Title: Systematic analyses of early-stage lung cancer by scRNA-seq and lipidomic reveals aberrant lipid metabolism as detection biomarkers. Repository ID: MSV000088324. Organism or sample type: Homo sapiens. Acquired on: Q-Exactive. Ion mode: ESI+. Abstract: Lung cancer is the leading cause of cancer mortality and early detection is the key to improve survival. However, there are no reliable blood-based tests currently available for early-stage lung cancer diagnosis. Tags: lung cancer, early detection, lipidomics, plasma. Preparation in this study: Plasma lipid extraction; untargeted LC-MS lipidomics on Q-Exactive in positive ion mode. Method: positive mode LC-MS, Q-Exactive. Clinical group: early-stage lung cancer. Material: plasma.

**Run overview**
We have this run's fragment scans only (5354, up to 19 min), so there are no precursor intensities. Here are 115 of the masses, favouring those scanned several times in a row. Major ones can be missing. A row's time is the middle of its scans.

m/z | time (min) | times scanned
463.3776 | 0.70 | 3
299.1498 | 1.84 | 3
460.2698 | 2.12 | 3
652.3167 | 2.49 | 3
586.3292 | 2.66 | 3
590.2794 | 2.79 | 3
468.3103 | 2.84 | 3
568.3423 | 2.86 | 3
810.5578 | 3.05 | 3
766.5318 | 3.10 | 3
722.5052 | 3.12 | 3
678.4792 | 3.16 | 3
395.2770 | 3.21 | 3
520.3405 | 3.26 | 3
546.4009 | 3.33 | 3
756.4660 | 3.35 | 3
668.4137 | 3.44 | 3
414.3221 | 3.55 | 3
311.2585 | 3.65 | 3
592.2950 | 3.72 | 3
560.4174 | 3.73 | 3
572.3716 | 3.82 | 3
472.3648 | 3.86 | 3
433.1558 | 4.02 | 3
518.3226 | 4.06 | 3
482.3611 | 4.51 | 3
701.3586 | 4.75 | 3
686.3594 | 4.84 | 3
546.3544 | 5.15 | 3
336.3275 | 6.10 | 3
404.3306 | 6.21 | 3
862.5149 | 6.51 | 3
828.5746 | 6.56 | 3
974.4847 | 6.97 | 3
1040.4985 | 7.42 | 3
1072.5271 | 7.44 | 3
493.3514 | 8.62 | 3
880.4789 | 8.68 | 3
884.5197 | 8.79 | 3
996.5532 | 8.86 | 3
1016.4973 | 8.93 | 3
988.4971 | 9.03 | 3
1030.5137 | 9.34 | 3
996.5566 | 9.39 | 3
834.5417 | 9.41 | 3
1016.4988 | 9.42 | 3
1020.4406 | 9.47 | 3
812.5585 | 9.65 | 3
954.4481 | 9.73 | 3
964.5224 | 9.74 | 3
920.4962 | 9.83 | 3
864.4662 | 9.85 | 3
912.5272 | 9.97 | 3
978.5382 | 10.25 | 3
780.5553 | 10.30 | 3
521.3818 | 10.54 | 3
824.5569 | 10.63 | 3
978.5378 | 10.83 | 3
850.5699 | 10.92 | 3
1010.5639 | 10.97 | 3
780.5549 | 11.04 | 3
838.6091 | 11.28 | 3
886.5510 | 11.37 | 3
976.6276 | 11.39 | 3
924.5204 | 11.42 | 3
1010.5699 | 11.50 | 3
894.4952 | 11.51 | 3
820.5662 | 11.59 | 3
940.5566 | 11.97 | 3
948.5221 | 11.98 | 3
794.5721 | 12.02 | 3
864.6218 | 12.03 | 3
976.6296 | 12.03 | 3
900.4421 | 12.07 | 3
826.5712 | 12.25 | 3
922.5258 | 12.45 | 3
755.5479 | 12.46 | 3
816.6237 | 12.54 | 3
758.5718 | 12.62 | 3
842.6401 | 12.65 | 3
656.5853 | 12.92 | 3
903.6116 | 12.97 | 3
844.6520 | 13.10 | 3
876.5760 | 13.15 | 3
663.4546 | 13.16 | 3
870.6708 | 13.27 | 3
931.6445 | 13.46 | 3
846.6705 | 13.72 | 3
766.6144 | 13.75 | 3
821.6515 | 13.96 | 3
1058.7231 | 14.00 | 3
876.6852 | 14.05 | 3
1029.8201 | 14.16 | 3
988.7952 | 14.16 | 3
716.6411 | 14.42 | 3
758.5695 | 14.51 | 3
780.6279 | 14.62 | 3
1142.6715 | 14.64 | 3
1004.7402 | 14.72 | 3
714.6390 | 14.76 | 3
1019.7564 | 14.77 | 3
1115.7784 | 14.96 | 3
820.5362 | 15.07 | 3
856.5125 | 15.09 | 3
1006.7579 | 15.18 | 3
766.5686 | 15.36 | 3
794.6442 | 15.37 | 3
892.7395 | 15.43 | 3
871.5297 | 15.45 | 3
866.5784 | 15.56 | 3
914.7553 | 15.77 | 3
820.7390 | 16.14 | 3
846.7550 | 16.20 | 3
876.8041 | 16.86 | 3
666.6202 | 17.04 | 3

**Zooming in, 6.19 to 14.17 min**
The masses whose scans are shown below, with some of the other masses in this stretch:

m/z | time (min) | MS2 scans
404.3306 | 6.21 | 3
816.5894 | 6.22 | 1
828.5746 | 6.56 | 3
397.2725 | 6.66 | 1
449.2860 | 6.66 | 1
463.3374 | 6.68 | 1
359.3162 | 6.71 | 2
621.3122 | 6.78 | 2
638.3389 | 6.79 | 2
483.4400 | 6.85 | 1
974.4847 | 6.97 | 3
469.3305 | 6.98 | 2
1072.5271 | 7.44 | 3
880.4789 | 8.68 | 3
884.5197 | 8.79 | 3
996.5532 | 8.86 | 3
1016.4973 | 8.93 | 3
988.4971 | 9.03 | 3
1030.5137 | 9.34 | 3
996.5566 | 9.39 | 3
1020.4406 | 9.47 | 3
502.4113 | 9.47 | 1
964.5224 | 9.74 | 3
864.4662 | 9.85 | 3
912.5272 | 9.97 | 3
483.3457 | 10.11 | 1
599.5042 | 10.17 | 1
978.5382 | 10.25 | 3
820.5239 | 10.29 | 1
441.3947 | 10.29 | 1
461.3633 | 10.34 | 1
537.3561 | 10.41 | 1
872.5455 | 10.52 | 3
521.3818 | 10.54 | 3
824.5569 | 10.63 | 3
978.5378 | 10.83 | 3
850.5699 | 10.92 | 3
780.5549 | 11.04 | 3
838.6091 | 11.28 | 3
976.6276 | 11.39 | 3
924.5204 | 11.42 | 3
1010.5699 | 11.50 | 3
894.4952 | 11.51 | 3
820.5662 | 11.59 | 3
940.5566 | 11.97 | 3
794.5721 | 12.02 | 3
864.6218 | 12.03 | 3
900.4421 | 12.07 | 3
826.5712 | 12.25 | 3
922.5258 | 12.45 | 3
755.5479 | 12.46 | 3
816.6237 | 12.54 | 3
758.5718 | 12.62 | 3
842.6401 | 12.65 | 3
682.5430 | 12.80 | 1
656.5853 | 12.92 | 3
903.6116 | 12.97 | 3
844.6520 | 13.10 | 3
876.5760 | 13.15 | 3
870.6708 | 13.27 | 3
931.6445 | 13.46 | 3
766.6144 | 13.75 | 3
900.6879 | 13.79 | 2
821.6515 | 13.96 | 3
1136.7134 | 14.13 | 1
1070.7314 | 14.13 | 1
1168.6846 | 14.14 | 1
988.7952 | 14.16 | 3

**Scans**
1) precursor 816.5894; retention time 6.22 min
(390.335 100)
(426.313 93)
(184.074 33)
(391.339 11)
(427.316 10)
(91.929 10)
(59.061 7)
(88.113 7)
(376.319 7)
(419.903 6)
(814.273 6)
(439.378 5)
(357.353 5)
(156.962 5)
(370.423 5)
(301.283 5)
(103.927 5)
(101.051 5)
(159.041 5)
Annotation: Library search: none. Formula: undetermined. Fragments with one fitting formula: 88.113 C5H14N+, 59.061 C2H7N2+.

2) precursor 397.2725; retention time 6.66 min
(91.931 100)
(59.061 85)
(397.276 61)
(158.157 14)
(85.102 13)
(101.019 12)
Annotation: Composition C21H42KO4+; not identified further. Another ion of the same compound would help confirm this. Some main peaks are unassigned, so the spectrum may be mixed.

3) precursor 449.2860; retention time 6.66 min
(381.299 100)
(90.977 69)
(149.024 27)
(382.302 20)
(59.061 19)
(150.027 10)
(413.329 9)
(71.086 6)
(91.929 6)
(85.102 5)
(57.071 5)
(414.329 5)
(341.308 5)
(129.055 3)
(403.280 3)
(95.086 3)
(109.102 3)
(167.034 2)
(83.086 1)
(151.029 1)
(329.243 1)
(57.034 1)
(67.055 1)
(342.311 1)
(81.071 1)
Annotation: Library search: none. Formula: undetermined. Fragments with one fitting formula: 85.102 C6H13+, 71.086 C5H11+, 59.061 C2H7N2+, 57.071 C4H9+.

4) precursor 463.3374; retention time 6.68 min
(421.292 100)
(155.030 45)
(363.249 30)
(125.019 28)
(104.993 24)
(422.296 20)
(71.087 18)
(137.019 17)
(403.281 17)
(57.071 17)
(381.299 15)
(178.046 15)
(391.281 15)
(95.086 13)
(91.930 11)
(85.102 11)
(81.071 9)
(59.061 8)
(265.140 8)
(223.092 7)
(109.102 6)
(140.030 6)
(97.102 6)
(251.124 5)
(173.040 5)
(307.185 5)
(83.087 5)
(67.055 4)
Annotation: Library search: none. Tentative formulas, best first: C25H52O3PS+ 0.46. Mass differences fit C3H6 to 421.292. Fragments with one fitting formula: 109.102 C8H13+, 97.102 C7H13+, 95.086 C7H11+, 85.102 C6H13+, 81.071 C6H9+, 71.087 C5H11+, 59.061 C2H7N2+, 57.071 C4H9+.

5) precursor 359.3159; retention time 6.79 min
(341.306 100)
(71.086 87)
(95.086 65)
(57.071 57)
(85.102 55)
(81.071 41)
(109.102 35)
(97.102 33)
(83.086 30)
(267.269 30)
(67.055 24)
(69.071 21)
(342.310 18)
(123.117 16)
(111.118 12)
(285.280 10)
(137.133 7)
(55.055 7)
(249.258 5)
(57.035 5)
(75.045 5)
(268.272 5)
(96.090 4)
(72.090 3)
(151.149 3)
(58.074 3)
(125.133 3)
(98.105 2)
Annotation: [M+H]+ of MG 18:0, C21H42O4; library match, given at the level the spectrum supports. Belongs to monoacylglycerol.
Assigned peaks: 55.055 C4H7+; 57.035 C3H5O+; 57.071 C4H9+; 67.055 C5H7+; 69.071 C5H9+; 71.086 C5H11+; 75.045 C3H7O2+; 81.071 C6H9+; 83.086 C6H11+; 85.102 C6H13+; 95.086 C7H11+; 97.102 C7H13+; 109.102 C8H13+; 111.118 C8H15+; 123.117 C9H15+; 125.133 C9H17+; 137.133 C10H17+; 151.149 C11H19+; 249.258 C18H33+; 267.269 C18H35O+ loss of C3H8O3; 285.280 C18H37O2+ loss of C3H6O2; 341.306 C21H41O3+ loss of H2O

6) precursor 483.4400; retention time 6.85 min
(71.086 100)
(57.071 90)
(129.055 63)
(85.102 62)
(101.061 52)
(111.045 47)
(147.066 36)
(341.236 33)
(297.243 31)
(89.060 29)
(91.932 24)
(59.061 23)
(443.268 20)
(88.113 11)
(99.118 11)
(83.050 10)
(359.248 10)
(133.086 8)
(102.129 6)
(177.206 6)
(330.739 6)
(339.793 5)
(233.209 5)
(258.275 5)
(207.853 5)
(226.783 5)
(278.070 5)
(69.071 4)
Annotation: Likely formula C30H58O4 ([M+H]+, ion C30H59O4+). Class: Fatty Acyls.
Structure candidates for C30H58O4 [M+H]+, most likely first: 24% bis(10-methylundecyl) hexanedioate, CC(C)CCCCCCCCCOC(=O)CCCCC(=O)OCCCCCCCCCC(C)C; 9% didodecyl hexanedioate, CCCCCCCCCCCCOC(=O)CCCCC(=O)OCCCCCCCCCCCC; 5% bis(2-ethyldecyl) hexanedioate, CCCCCCCCC(CC)COC(=O)CCCCC(=O)OCC(CC)CCCCCCCC; 4% bis(2-butyloctyl) hexanedioate, CCCCCCC(CCCC)COC(=O)CCCCC(=O)OCC(CCCC)CCCCCC; 58% not listed
Assigned peaks: 57.071 C4H9+; 71.086 C5H11+; 83.050 C5H7O+; 85.102 C6H13+; 99.118 C7H15+; 101.061 C5H9O2+; 111.045 C6H7O2+; 129.055 C6H9O3+; 147.066 C6H11O4+; 297.243 C18H33O3+ loss of C12H26O

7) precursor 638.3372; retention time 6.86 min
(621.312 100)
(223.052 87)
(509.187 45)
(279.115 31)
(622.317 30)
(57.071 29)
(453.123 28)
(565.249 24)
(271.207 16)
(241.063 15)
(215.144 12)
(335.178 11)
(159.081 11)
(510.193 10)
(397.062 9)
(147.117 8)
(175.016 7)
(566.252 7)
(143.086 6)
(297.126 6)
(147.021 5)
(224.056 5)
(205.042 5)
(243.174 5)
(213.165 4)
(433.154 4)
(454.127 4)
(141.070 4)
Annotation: Tentatively CC(C)(C)c1ccc(OP2OCC3(CO2)COP(=O)(Oc2ccc(C(C)(C)C)cc2C(C)(C)C)OC3)c(C(C)(C)C)c1 (C33H50O7P2, [M+NH4]+).
Structure candidates for C33H50O7P2 [M+NH4]+, most likely first: 55% CC(C)(C)c1ccc(OP2OCC3(CO2)COP(=O)(Oc2ccc(C(C)(C)C)cc2C(C)(C)C)OC3)c(C(C)(C)C)c1; 45% not listed
Assigned peaks: 57.071 C4H9+; 141.070 C11H9+; 143.086 C11H11+; 147.021 C5H8O3P+; 147.117 C11H15+; 159.081 C11H11O+; 175.016 C6H8O4P+; 213.165 C16H21+; 215.144 C15H19O+; 241.063 C11H14O4P+; 243.174 C17H23O+; 271.207 C19H27O+; 297.126 C15H22O4P+; 397.062 C17H19O7P2+; 433.154 C19H31O7P2+; 453.123 C21H27O7P2+ loss of C12H27N; 509.187 C25H35O7P2+ loss of C8H19N; 565.249 C29H43O7P2+ loss of C4H11N; 621.312 C33H51O7P2+ loss of NH3

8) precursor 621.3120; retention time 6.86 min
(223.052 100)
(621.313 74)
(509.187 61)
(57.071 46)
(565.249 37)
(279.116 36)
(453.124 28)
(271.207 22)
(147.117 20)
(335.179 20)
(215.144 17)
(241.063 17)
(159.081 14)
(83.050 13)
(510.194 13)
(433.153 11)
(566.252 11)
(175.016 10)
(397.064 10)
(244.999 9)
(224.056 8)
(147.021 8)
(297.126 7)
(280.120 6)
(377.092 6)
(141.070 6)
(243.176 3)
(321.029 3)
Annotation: Elutes with scan 7, and the two masses fit one molecule, C33H50O7P2, as [M+NH4]+ there and [M+H]+ here. That would make the ion C33H51O7P2+.
Assigned peaks: 57.071 C4H9+; 83.050 C5H7O+; 141.070 C11H9+; 147.021 C5H8O3P+; 147.117 C11H15+; 159.081 C11H11O+; 175.016 C6H8O4P+; 215.144 C15H19O+; 241.063 C11H14O4P+; 244.999 C5H11O7P2+; 271.207 C19H27O+; 297.126 C15H22O4P+; 377.092 C15H23O7P2+; 397.064 C17H19O7P2+; 453.124 C21H27O7P2+ loss of C12H24; 509.187 C25H35O7P2+ loss of C8H16; 510.194 C25H36O7P2+•; 565.249 C29H43O7P2+ loss of C4H8; 621.313 C33H51O7P2+ (precursor)

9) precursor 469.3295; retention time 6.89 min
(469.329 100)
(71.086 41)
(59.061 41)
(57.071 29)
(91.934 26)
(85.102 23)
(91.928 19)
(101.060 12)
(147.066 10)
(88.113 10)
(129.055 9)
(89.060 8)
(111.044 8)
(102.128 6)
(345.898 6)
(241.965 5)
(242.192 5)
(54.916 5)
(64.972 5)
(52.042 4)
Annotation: Composition C28H46NaO4+; not identified further. Another ion of the same compound would help confirm this.
Assigned peaks: 57.071 C4H9+; 71.086 C5H11+; 85.102 C6H13+; 101.060 C5H9O2+; 111.044 C6H7O2+; 129.055 C6H9O3+; 147.066 C6H11O4+; 469.329 C28H46NaO4+ (precursor)

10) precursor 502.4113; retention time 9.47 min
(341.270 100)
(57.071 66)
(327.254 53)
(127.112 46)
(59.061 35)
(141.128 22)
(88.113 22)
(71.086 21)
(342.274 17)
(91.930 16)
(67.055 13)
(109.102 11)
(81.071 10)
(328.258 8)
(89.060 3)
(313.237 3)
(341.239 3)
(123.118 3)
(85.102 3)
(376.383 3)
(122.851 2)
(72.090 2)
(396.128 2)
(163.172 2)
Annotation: Composition C28H56NO6+; not identified further. Class: Glycerolipids.
Assigned peaks: 57.071 C4H9+; 67.055 C5H7+; 71.086 C5H11+; 81.071 C6H9+; 109.102 C8H13+; 127.112 C8H15O+; 141.128 C9H17O+; 327.254 C19H35O4+ loss of C9H21NO2; 341.270 C20H37O4+ loss of C8H19NO2

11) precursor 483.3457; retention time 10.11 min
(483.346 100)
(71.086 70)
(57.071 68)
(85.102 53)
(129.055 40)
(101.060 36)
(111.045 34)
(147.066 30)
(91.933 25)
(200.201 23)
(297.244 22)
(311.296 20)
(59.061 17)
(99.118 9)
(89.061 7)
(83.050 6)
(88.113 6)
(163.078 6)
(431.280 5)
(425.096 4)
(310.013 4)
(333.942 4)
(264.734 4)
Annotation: Tentatively 2-O-(8-methylnonyl) 1-O-undecyl benzene-1,2-dicarboxylate, CCCCCCCCCCCOC(=O)c1ccccc1C(=O)OCCCCCCCC(C)C or a related isomer (C29H48O4, [M+Na]+). Another ion of the same compound would help confirm this.
Assigned peaks: 57.071 C4H9+; 71.086 C5H11+; 83.050 C5H7O+; 85.102 C6H13+; 99.118 C7H15+; 101.060 C5H9O2+; 111.045 C6H7O2+; 129.055 C6H9O3+; 147.066 C6H11O4+; 311.296 C20H39O2+ loss of C9H9NaO2; 483.346 C29H48NaO4+ (precursor)

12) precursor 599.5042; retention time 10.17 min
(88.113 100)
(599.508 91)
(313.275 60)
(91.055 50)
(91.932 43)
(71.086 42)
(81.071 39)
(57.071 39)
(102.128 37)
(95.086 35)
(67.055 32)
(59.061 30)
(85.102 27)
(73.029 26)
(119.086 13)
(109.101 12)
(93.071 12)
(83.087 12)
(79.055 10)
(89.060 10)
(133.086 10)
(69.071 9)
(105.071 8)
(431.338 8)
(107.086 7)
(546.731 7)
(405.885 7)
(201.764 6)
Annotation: Tentative composition C39H67O4+.
Assigned peaks: 57.071 C4H9+; 67.055 C5H7+; 69.071 C5H9+; 71.086 C5H11+; 73.029 C3H5O2+; 79.055 C6H7+; 81.071 C6H9+; 83.087 C6H11+; 85.102 C6H13+; 91.055 C7H7+; 93.071 C7H9+; 95.086 C7H11+; 105.071 C8H9+; 107.086 C8H11+; 109.101 C8H13+; 119.086 C9H11+; 313.275 C19H37O3+; 599.508 C39H67O4+ (precursor)

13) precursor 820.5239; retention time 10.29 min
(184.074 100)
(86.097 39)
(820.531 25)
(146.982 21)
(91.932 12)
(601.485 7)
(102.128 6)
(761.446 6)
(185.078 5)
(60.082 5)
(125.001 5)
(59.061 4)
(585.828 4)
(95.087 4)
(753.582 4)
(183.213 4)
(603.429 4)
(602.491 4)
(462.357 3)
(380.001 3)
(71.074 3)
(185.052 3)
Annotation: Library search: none. Formula: undetermined. Fragments with one fitting formula: 102.128 C6H16N+, 86.097 C5H12N+, 60.082 C3H10N+.

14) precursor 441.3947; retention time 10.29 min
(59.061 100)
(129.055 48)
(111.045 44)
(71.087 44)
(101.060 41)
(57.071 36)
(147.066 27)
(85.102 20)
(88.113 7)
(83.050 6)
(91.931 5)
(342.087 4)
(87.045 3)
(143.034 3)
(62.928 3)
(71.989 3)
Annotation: Likely formula C27H52O4 ([M+H]+, ion C27H53O4+). Class: Fatty Acyls.
Structure candidates for C27H52O4 [M+H]+, most likely first: 14% CCCCCCCCCCCCCOC(=O)CCCCC(=O)OCCCCCCCC (in silico); 86% not listed
Assigned peaks: 57.071 C4H9+; 71.087 C5H11+; 83.050 C5H7O+; 85.102 C6H13+; 101.060 C5H9O2+; 111.045 C6H7O2+; 129.055 C6H9O3+; 147.066 C6H11O4+

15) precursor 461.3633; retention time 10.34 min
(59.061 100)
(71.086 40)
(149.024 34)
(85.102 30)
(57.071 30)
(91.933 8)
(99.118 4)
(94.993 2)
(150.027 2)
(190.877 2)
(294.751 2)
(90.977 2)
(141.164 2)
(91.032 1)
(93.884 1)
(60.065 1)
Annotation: Composition C29H49O4+; not identified further. Class: Benzene and substituted derivatives.
Assigned peaks: 57.071 C4H9+; 71.086 C5H11+; 85.102 C6H13+; 149.024 C8H5O3+

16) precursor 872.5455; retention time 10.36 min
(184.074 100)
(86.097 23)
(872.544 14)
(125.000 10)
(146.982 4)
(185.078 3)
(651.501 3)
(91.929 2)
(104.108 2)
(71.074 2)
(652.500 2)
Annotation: Tentative composition C47H80NNaO10P+. Another ion of the same compound would help confirm this.
Assigned peaks: 86.097 C5H12N+; 872.544 C47H80NNaO10P+ (precursor)

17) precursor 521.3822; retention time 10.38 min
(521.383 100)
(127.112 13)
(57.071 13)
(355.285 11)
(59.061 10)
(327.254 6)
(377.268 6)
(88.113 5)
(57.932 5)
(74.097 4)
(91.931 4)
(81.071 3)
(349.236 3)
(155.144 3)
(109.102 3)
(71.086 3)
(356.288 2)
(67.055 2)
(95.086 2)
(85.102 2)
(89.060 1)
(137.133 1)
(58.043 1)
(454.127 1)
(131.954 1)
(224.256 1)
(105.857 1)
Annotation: Likely formula C29H54O6 ([M+Na]+, ion C29H54NaO6+). Class: Glycerolipids.
Assigned peaks: 57.071 C4H9+; 67.055 C5H7+; 71.086 C5H11+; 81.071 C6H9+; 85.102 C6H13+; 95.086 C7H11+; 109.102 C8H13+; 127.112 C8H15O+; 137.133 C10H17+; 155.144 C10H19O+; 349.236 C19H34NaO4+ loss of C10H20O2; 377.268 C21H38NaO4+ loss of C8H16O2; 521.383 C29H54NaO6+ (precursor)

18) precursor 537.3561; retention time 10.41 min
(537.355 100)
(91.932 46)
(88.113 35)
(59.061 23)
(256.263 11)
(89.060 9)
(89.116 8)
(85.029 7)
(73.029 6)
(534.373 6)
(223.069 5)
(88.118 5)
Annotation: Tentative composition C29H54KO6+. Another ion of the same compound would help confirm this. Some main peaks are unassigned, so the spectrum may be mixed.

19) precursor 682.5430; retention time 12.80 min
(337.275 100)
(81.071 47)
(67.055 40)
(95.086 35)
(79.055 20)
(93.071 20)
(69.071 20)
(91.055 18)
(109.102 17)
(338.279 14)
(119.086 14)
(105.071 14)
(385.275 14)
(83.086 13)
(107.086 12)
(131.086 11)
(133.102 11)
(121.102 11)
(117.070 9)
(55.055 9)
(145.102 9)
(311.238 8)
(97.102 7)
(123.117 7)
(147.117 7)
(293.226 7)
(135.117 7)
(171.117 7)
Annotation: Lipid: DG 18:2_22:6 (C43H68O5, [M+NH4]+).
Assigned peaks: 55.055 C4H7+; 67.055 C5H7+; 69.071 C5H9+; 79.055 C6H7+; 81.071 C6H9+; 83.086 C6H11+; 91.055 C7H7+; 93.071 C7H9+; 95.086 C7H11+; 97.102 C7H13+; 105.071 C8H9+; 107.086 C8H11+; 109.102 C8H13+; 117.070 C9H9+; 119.086 C9H11+; 121.102 C9H13+; 123.117 C9H15+; 131.086 C10H11+; 133.102 C10H13+; 135.117 C10H15+; 145.102 C11H13+; 147.117 C11H15+; 171.117 C13H15+; 293.226 C22H29+; 311.238 C22H31O+; 337.275 C21H37O3+; 385.275 C25H37O3+

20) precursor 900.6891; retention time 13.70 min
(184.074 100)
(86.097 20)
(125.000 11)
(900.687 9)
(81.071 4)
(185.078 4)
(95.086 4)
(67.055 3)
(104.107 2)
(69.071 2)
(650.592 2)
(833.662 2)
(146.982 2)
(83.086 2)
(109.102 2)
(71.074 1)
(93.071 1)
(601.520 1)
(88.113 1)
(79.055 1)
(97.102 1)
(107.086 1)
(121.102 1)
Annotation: Composition C54H95NO7P+; not identified further. Class: Glycerophospholipids.
Assigned peaks: 81.071 C6H9+; 86.097 C5H12N+; 125.000 C2H6O4P+; 900.687 C54H95NO7P+ (precursor)

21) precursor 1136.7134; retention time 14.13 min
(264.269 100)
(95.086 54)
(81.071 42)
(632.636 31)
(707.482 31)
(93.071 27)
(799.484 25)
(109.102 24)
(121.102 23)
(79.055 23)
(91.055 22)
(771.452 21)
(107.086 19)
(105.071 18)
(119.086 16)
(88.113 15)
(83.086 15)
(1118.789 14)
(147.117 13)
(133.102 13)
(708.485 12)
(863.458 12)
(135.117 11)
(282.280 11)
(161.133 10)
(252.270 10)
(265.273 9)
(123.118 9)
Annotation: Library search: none. Formula: undetermined. Fragments with one fitting formula: 147.117 C11H15+, 135.117 C10H15+, 133.102 C10H13+, 123.118 C9H15+, 121.102 C9H13+, 119.086 C9H11+, 109.102 C8H13+, 107.086 C8H11+, 105.071 C8H9+, 95.086 C7H11+, 93.071 C7H9+, 91.055 C7H7+, 88.113 C5H14N+, 83.086 C6H11+, 81.071 C6H9+, 79.055 C6H7+. Possible markers: 91.055 (benzyl or tropylium).

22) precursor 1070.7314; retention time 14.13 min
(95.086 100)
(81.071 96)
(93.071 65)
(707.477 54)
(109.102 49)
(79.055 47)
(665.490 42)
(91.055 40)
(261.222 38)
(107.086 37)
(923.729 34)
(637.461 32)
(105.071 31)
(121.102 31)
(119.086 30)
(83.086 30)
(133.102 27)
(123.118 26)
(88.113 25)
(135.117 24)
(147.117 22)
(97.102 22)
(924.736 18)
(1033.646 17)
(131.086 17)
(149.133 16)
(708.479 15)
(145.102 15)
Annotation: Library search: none. Formula: undetermined. Fragments with one fitting formula: 135.117 C10H15+, 133.102 C10H13+, 131.086 C10H11+, 123.118 C9H15+, 121.102 C9H13+, 119.086 C9H11+, 109.102 C8H13+, 107.086 C8H11+, 105.071 C8H9+, 97.102 C7H13+, 95.086 C7H11+, 93.071 C7H9+, 91.055 C7H7+, 88.113 C5H14N+, 83.086 C6H11+, 81.071 C6H9+, 79.055 C6H7+. Possible markers: 91.055 (benzyl or tropylium).

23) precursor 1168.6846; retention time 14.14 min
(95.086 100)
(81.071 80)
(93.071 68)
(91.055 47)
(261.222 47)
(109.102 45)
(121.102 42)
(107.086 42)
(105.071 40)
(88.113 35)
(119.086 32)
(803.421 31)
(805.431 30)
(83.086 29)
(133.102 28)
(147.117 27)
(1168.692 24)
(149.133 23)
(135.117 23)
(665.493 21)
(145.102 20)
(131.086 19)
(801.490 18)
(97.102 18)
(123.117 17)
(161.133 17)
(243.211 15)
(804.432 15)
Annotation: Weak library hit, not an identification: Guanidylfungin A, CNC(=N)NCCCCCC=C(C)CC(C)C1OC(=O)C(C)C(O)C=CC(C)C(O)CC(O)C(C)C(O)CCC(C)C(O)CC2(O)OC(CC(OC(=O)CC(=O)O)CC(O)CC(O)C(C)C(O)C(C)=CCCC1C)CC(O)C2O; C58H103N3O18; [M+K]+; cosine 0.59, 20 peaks. Formula: undetermined. Fragments with one fitting formula: 161.133 C12H17+, 145.102 C11H13+, 135.117 C10H15+, 133.102 C10H13+, 131.086 C10H11+, 123.117 C9H15+, 121.102 C9H13+, 119.086 C9H11+, 109.102 C8H13+, 107.086 C8H11+, 105.071 C8H9+, 97.102 C7H13+, 95.086 C7H11+, 93.071 C7H9+, 91.055 C7H7+, 88.113 C5H14N+, 83.086 C6H11+, 81.071 C6H9+. Possible markers: 91.055 (benzyl or tropylium).

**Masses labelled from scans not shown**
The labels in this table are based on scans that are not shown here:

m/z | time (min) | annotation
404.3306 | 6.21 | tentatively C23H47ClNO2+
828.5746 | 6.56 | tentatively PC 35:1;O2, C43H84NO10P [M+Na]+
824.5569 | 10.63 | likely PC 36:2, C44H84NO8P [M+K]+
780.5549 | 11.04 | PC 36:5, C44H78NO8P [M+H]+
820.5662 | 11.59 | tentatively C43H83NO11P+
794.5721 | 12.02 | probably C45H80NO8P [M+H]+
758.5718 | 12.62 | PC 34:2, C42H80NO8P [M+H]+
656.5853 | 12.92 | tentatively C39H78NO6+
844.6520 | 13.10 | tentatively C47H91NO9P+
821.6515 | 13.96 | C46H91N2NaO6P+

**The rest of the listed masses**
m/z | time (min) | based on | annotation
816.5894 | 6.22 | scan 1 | unknown
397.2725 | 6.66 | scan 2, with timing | probably [M+K]+ of the molecule that gives 359.3162 (putatively MG 18:0)
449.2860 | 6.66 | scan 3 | unknown
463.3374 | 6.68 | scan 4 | unknown
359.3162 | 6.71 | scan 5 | putatively MG 18:0, C21H42O4 [M+H]+
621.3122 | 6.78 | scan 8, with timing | probably [M+H]+ of the molecule that gives 638.3389 (C33H50O7P2), usually a lab contaminant
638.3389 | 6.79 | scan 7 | tentatively CC(C)(C)c1ccc(OP2OCC3(CO2)COP(=O)(Oc2ccc(C(C)(C)C)cc2C(C)(C)C)OC3)c(C(C)(C)C)c1, C33H50O7P2 [M+NH4]+, usually a lab contaminant
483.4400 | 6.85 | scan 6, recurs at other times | probably C30H58O4 [M+H]+ (perhaps background, or a peak's tail)
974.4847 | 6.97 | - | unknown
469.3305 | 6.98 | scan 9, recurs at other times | probably C28H46NaO4+ (perhaps background, or a peak's tail)
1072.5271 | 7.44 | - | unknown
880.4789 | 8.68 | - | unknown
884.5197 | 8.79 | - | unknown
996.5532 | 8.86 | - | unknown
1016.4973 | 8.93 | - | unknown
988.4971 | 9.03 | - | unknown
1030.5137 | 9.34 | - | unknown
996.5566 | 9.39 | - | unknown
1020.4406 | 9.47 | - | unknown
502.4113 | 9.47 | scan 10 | C28H56NO6+
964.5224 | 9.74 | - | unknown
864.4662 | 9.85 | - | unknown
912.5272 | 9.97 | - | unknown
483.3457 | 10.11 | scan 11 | tentatively 2-O-(8-methylnonyl) 1-O-undecyl benzene-1,2-dicarboxylate or an isomer, C29H48O4 [M+Na]+, usually a lab contaminant
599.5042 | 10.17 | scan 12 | tentatively C39H67O4+
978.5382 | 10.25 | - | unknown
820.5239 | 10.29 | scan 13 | unknown
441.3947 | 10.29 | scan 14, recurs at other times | probably C27H52O4 [M+H]+ (perhaps background, or a peak's tail)
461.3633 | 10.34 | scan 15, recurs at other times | C29H49O4+ (perhaps background, or a peak's tail)
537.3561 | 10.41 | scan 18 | tentatively C29H54KO6+ (the spectrum may be mixed)
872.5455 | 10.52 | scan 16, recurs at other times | tentatively C47H80NNaO10P+ (perhaps background, or a peak's tail)
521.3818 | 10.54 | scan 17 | probably C29H54O6 [M+Na]+
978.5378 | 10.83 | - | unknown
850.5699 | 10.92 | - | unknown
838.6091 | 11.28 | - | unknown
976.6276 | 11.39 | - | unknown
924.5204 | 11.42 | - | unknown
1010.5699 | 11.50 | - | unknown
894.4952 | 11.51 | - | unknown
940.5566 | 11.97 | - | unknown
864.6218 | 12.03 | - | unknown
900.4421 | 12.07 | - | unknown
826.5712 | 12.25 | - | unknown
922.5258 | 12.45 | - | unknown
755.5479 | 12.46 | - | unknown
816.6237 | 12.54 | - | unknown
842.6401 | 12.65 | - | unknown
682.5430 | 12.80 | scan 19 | DG 18:2_22:6, C43H68O5 [M+NH4]+
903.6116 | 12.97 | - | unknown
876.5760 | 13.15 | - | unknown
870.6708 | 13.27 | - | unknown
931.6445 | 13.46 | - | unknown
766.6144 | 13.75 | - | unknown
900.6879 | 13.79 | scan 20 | C54H95NO7P+
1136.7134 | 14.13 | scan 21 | unknown
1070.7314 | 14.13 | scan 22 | unknown
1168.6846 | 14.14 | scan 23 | unknown
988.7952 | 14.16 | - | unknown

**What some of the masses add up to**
- At 6.71 min, 2 masses probably come from one molecule, putatively MG 18:0 (C21H42O4): 359.3162 [M+H]+ and 397.2725 [M+K]+.
- At 6.79 min, 2 masses probably come from one molecule, tentatively CC(C)(C)c1ccc(OP2OCC3(CO2)COP(=O)(Oc2ccc(C(C)(C)C)cc2C(C)(C)C)OC3)c(C(C)(C)C)c1 (C33H50O7P2), usually a lab contaminant: 638.3389 [M+NH4]+ and 621.3122 [M+H]+.